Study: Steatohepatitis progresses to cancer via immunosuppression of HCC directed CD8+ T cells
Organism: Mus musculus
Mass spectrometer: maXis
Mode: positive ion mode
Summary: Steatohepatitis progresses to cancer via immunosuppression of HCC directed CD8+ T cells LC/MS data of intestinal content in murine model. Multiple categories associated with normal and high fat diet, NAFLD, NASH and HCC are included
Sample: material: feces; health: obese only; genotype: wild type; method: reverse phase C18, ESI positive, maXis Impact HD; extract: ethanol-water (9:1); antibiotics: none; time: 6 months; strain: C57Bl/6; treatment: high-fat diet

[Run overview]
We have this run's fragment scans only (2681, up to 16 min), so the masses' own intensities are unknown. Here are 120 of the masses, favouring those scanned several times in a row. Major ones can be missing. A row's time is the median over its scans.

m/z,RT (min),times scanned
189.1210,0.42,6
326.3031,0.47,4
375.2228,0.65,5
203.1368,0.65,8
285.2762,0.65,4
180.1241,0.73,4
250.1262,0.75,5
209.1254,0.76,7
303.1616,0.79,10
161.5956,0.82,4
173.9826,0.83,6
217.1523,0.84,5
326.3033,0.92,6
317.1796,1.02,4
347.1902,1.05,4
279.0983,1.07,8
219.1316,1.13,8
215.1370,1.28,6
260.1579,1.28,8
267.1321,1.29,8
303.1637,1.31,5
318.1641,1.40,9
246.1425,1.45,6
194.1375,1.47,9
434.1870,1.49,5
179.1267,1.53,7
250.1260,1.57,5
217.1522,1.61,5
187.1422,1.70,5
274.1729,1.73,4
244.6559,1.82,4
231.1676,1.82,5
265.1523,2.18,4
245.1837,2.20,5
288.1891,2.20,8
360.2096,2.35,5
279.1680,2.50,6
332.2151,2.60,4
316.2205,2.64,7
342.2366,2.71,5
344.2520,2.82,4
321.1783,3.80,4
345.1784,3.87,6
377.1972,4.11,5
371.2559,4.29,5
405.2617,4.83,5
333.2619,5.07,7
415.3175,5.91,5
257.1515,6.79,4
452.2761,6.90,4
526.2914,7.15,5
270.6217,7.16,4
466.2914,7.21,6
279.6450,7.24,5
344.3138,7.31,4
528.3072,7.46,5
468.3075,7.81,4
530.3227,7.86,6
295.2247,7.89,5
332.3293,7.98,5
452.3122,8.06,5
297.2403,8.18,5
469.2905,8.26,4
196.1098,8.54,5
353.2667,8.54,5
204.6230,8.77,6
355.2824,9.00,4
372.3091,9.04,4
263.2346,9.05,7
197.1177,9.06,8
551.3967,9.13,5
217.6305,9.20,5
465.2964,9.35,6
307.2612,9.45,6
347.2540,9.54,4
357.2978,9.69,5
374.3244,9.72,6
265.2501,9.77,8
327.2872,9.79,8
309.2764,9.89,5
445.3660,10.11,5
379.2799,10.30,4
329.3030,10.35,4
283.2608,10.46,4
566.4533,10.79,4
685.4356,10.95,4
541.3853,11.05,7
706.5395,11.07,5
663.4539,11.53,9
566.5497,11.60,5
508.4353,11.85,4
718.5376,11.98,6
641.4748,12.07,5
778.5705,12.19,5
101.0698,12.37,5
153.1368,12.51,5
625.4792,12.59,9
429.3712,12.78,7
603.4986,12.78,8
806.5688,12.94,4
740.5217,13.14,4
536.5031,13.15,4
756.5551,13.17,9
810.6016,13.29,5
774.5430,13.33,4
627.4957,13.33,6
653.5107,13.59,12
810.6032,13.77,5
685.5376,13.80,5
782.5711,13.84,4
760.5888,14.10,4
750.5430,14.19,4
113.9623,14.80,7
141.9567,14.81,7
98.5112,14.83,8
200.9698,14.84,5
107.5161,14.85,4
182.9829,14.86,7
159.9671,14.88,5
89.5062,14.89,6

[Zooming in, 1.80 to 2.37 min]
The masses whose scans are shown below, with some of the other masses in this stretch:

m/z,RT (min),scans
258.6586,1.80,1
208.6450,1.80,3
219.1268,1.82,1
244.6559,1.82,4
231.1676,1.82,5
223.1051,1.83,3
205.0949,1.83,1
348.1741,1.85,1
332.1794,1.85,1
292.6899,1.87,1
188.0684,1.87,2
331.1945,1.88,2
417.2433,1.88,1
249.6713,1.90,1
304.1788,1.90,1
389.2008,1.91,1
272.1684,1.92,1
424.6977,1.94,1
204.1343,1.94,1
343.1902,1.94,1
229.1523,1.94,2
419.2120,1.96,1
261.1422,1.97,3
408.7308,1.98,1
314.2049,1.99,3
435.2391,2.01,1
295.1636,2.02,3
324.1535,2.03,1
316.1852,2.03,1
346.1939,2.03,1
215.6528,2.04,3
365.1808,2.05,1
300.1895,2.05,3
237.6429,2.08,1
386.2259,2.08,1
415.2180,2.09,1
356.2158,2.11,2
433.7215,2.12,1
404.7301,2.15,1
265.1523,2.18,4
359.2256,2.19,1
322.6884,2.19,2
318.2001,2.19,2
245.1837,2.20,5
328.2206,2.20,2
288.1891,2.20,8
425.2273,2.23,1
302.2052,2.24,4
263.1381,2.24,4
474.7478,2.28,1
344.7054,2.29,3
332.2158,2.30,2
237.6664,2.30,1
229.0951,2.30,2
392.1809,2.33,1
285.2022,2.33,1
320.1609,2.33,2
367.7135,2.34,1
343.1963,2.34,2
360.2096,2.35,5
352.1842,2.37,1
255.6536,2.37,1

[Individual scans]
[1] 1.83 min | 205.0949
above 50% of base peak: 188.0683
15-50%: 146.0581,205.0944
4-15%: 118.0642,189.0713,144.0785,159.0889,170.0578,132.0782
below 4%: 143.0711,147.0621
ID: [M+H]+ of C11H12N2O2, probably Tryptophan, NC(Cc1c[nH]c2ccccc12)C(=O)O. Likely class: Indoles and derivatives.
Candidates for C11H12N2O2 [M+H]+, with the chance of each:
84% Tryptophan, NC(Cc1c[nH]c2ccccc12)C(=O)O
16% none of these

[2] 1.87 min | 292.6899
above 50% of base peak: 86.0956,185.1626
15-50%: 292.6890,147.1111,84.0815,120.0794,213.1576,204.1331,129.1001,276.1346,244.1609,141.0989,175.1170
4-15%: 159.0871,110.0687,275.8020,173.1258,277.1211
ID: Low-mass fragments fit 86.0956 C5H12N+, 84.0815 C5H10N+.

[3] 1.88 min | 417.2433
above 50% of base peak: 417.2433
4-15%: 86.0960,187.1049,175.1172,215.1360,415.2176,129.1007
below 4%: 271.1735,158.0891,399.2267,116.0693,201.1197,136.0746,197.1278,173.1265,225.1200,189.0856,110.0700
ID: Assigned ions: 215.1360 C10H19N2O3+, 187.1049 C8H15N2O3+, 175.1172 C6H15N4O2+, 86.0960 C5H12N+. Likely formula C17H32N6O6 ([M+H]+, ion C17H33N6O6+). Likely class: Polypeptides.
Candidates for C17H32N6O6 [M+H]+, with the chance of each:
8% glutamylleucylarginine, CC(C)CC(NC(=O)C(N)CCC(=O)O)C(=O)NC(CCCN=C(N)N)C(=O)O
4% CC(C)CC(NC(=O)CCC(N)C(=O)O)C(=O)NC(CCCN=C(N)N)C(=O)O
3% CC(=O)OCC(N)C(=O)NC(CC(C)C)C(=O)NC(CCCN=C(N)N)C(=O)O (in silico)
85% none of these

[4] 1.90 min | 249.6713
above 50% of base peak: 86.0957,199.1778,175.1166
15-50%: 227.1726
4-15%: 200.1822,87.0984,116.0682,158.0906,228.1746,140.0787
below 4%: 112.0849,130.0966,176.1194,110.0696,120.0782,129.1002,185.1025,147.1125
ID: Not annotated.

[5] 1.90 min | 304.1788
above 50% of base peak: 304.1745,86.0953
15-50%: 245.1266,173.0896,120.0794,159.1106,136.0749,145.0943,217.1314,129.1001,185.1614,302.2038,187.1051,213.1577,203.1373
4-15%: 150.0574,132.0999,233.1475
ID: Ion formula probably C15H22N5O2+. This scan alone may not settle the call.
Candidates for C15H21N5O2 [M+H]+, with the chance of each:
40% N=C(N)NCCCC1NC(=O)C(Cc2ccccc2)NC1=O
60% none of these

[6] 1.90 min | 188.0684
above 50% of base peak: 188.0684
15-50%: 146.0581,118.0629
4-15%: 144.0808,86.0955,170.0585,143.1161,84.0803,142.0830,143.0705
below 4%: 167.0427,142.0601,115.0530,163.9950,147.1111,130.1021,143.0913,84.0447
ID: Elutes with scan 1, and together they fit one molecule, C11H12N2O2, as [M+H]+ there and [M+H-NH3]+ here. So this ion is probably C11H10NO2+.

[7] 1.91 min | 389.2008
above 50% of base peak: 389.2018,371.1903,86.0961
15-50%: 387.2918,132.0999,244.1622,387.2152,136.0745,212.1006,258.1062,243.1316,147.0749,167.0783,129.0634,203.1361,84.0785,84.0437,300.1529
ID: Likely formula C16H28N4O7 ([M+H]+, ion C16H29N4O7+).

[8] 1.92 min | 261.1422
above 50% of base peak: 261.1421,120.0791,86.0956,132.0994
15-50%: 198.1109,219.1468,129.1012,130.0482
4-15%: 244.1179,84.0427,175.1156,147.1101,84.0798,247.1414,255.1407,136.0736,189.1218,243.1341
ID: Assigned product ions: 198.1109 C10H16NO3+, 132.0994 C6H14NO2+, 130.0482 C5H8NO3+, 129.1012 C6H13N2O+, 120.0791 C8H10N+, 86.0956 C5H12N+. Tentatively gamma-Glutamylleucine, CC(C)CC(NC(=O)CCC(N)C(=O)O)C(=O)O or a related isomer (C11H20N2O5, [M+H]+). Likely class: Carboxylic acids and derivatives.

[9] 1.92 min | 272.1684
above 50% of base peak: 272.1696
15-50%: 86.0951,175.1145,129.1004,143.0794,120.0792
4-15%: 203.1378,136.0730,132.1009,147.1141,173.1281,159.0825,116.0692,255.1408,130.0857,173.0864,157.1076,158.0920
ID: Ion formula probably C11H22N5O3+. This scan alone may not settle the call.

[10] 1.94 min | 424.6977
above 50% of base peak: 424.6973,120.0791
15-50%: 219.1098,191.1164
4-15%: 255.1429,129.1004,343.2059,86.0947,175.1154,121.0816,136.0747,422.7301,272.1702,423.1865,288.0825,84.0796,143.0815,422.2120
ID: Low-mass fragments fit 86.0947 C5H12N+, 84.0796 C5H10N+.

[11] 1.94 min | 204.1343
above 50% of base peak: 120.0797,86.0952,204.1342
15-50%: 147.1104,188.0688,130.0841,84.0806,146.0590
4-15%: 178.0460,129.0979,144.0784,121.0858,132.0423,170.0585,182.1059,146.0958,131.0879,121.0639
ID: Tentative formulas, best first: C8H18N3O3+ 0.17. Low-mass fragments fit 86.0952 C5H12N+, 84.0806 C5H10N+.

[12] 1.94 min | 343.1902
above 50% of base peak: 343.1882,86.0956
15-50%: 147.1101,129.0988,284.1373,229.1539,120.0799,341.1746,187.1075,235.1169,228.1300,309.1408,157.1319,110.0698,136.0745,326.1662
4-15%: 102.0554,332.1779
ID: Low-mass fragments fit 147.1101 C6H15N2O2+, 120.0799 C8H10N+, 102.0554 C4H8NO2+, 86.0956 C5H12N+.

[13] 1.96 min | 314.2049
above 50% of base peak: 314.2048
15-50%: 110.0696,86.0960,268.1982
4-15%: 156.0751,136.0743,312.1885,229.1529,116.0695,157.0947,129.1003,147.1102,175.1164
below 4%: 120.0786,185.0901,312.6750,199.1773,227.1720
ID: Tentative formulas, best first: C15H28N3O4+ 0.72. Top candidate: [M+H]+ of C15H27N3O4. Losses from the precursor: CH2O2 to 268.1982. Low-mass fragments fit 147.1102 C6H15N2O2+, 116.0695 C5H10NO2+, 86.0960 C5H12N+.

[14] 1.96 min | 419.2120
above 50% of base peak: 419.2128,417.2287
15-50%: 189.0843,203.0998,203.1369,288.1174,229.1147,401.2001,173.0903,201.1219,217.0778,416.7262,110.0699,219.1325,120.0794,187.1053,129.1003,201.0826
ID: Ion formula probably C17H31N4O8+.

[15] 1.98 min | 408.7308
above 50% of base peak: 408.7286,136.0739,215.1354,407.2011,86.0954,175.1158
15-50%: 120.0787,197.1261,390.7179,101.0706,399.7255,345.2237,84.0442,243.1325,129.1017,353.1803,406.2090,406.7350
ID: Losses from the precursor: H2O to 390.7179. Low-mass fragments fit 101.0706 C4H9N2O+, 86.0954 C5H12N+, 84.0442 C4H6NO+.

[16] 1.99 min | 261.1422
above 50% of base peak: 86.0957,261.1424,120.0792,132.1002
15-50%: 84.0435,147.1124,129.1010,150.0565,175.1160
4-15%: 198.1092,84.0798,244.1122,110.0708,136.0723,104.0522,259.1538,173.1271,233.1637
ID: Tentatively gamma-Glutamylleucine, CC(C)CC(NC(=O)CCC(N)C(=O)O)C(=O)O or a related isomer (C11H20N2O5, [M+H]+). Likely class: Carboxylic acids and derivatives.
Candidates for C11H20N2O5 [M+H]+, with the chance of each:
46% gamma-Glutamylleucine, CC(C)CC(NC(=O)CCC(N)C(=O)O)C(=O)O
19% gamma-Glu-Ile, CCC(C)C(NC(=O)CCC(N)C(=O)O)C(=O)O
6% 2-[[(4S)-4-amino-4-carboxybutanoyl]amino]hexanoic acid, CCCCC(NC(=O)CCC(N)C(=O)O)C(=O)O
29% none of these

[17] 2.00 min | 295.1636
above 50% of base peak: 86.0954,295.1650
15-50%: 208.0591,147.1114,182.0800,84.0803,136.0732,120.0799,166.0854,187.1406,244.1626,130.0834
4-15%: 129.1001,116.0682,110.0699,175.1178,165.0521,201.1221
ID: Likely formula C15H22N2O4 ([M+H]+, ion C15H23N2O4+). This scan alone may not settle the call.
Candidates for C15H22N2O4 [M+H]+, with the chance of each:
23% H-Leu-Tyr-OH, CC(C)CC(N)C(=O)NC(Cc1ccc(O)cc1)C(=O)O
8% H-Tyr-Leu-OH, CC(C)CC(NC(=O)C(N)Cc1ccc(O)cc1)C(=O)O
6% H-Tyr-Ile-OH, CCC(C)C(NC(=O)C(N)Cc1ccc(O)cc1)C(=O)O
63% none of these

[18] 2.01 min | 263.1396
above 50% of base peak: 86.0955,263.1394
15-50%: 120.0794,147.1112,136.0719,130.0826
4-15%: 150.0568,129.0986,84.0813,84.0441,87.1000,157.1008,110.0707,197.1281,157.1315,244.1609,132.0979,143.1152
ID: Ion formula probably C11H23N2O3S+.
Candidates for C11H22N2O3S [M+H]+, with the chance of each:
9% Leu-met, CSCCC(NC(=O)C(N)CC(C)C)C(=O)O
3% H-Ile-Met-OH, CCC(C)C(N)C(=O)NC(CCSC)C(=O)O
88% none of these

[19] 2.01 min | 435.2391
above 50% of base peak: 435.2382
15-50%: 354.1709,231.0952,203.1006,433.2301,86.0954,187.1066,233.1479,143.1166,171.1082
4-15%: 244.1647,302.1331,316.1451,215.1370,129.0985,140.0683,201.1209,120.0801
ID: Low-mass fragments fit 120.0801 C8H10N+, 86.0954 C5H12N+.

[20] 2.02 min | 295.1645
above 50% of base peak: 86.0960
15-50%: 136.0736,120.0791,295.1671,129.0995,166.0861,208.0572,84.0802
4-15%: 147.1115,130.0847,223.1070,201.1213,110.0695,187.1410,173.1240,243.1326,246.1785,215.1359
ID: [M+H]+ of C15H22N2O4; probably H-Leu-Tyr-OH, CC(C)CC(N)C(=O)NC(Cc1ccc(O)cc1)C(=O)O or a near isomer. Likely class: Carboxylic acids and derivatives.
Candidates for C15H22N2O4 [M+H]+, with the chance of each:
32% H-Leu-Tyr-OH, CC(C)CC(N)C(=O)NC(Cc1ccc(O)cc1)C(=O)O
11% Ile-Tyr, CCC(C)C(N)C(=O)NC(Cc1ccc(O)cc1)C(=O)O
57% none of these

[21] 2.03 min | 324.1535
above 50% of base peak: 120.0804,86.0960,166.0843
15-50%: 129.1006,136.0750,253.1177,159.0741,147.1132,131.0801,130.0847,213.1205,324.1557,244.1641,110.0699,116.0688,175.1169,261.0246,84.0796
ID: Likely formula C15H21N3O5 ([M+H]+, ion C15H22N3O5+).

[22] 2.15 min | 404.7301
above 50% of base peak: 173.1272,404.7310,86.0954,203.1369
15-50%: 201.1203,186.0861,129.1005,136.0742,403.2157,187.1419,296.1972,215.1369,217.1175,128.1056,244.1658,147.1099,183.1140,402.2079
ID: Low-mass fragments fit 147.1099 C6H15N2O2+, 86.0954 C5H12N+.

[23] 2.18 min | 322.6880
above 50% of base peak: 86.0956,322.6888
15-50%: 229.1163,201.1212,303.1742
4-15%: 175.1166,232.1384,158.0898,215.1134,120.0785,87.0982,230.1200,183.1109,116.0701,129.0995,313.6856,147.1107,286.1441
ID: Low-mass fragments fit 116.0701 C5H10NO2+, 86.0956 C5H12N+.

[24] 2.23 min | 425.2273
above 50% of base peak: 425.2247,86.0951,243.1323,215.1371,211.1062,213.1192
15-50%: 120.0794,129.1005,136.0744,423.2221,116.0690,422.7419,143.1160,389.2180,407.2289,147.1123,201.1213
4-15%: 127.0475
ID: The ion at 213.1192 would be the monomer if this is a proton-bound dimer. Tentative formulas, best first: C21H33N2O7+ 0.20. Low-mass fragments fit 116.0690 C5H10NO2+, 86.0951 C5H12N+.

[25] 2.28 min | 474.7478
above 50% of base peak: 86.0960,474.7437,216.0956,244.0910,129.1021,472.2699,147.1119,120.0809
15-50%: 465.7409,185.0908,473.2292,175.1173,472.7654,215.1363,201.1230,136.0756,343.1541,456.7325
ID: Losses from the precursor: H2O to 456.7325. Low-mass fragments fit 129.1021 C6H13N2O+, 86.0960 C5H12N+.

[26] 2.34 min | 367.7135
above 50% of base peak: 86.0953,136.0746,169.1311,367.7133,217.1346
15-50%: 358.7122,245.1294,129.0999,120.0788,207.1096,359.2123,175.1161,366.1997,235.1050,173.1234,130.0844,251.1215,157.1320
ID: Low-mass fragments fit 86.0953 C5H12N+.

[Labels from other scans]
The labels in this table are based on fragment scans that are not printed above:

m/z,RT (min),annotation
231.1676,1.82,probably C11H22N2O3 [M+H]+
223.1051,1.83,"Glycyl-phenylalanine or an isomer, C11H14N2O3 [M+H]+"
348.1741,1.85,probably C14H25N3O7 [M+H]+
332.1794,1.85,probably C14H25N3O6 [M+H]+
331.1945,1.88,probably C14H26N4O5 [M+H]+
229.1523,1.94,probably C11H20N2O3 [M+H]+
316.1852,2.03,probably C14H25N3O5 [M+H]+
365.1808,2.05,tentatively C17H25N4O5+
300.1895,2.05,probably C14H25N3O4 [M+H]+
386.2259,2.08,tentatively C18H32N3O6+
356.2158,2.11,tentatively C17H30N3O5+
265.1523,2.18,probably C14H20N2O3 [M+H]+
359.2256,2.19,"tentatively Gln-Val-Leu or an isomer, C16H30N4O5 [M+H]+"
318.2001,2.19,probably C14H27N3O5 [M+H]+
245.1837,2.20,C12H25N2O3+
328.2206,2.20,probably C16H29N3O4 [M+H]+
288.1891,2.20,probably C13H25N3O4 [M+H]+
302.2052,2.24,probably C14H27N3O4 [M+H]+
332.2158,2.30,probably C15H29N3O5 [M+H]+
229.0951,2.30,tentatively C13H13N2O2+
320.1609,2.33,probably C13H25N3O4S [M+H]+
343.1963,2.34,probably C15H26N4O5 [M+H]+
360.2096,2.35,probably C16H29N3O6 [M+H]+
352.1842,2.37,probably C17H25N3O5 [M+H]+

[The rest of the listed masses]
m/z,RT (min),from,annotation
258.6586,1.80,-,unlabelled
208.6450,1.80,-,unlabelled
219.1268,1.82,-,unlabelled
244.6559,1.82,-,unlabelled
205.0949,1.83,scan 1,"likely Tryptophan, C11H12N2O2 [M+H]+"
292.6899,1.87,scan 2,unlabelled
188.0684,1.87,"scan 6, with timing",probably [M+H-NH3]+ of the molecule that gives 205.0949 (likely Tryptophan)
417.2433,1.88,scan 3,probably C17H32N6O6 [M+H]+
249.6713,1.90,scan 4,unlabelled
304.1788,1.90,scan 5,tentatively C15H22N5O2+
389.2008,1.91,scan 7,probably C16H28N4O7 [M+H]+
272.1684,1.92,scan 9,tentatively C11H22N5O3+
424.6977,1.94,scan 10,unlabelled
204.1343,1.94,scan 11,unlabelled
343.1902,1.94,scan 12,unlabelled
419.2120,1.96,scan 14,tentatively C17H31N4O8+
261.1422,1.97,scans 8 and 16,"tentatively gamma-Glutamylleucine or an isomer, C11H20N2O5 [M+H]+"
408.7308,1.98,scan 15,unlabelled
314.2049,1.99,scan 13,unlabelled
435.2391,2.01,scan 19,unlabelled
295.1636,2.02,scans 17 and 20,"likely H-Leu-Tyr-OH or an isomer, C15H22N2O4 [M+H]+"
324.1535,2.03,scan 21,probably C15H21N3O5 [M+H]+
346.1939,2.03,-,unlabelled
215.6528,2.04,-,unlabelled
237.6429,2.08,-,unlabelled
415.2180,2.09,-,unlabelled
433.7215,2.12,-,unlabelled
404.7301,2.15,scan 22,unlabelled
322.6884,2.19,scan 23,unlabelled
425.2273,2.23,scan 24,unlabelled
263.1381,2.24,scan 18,tentatively C11H23N2O3S+
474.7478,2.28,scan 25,unlabelled
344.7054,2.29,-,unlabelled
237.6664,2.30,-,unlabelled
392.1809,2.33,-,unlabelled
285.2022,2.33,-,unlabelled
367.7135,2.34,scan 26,unlabelled
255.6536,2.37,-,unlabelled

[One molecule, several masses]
- At 1.83 min, 2 masses probably come from one molecule, likely Tryptophan (C11H12N2O2): 205.0949 [M+H]+ and 188.0684 [M+H-NH3]+.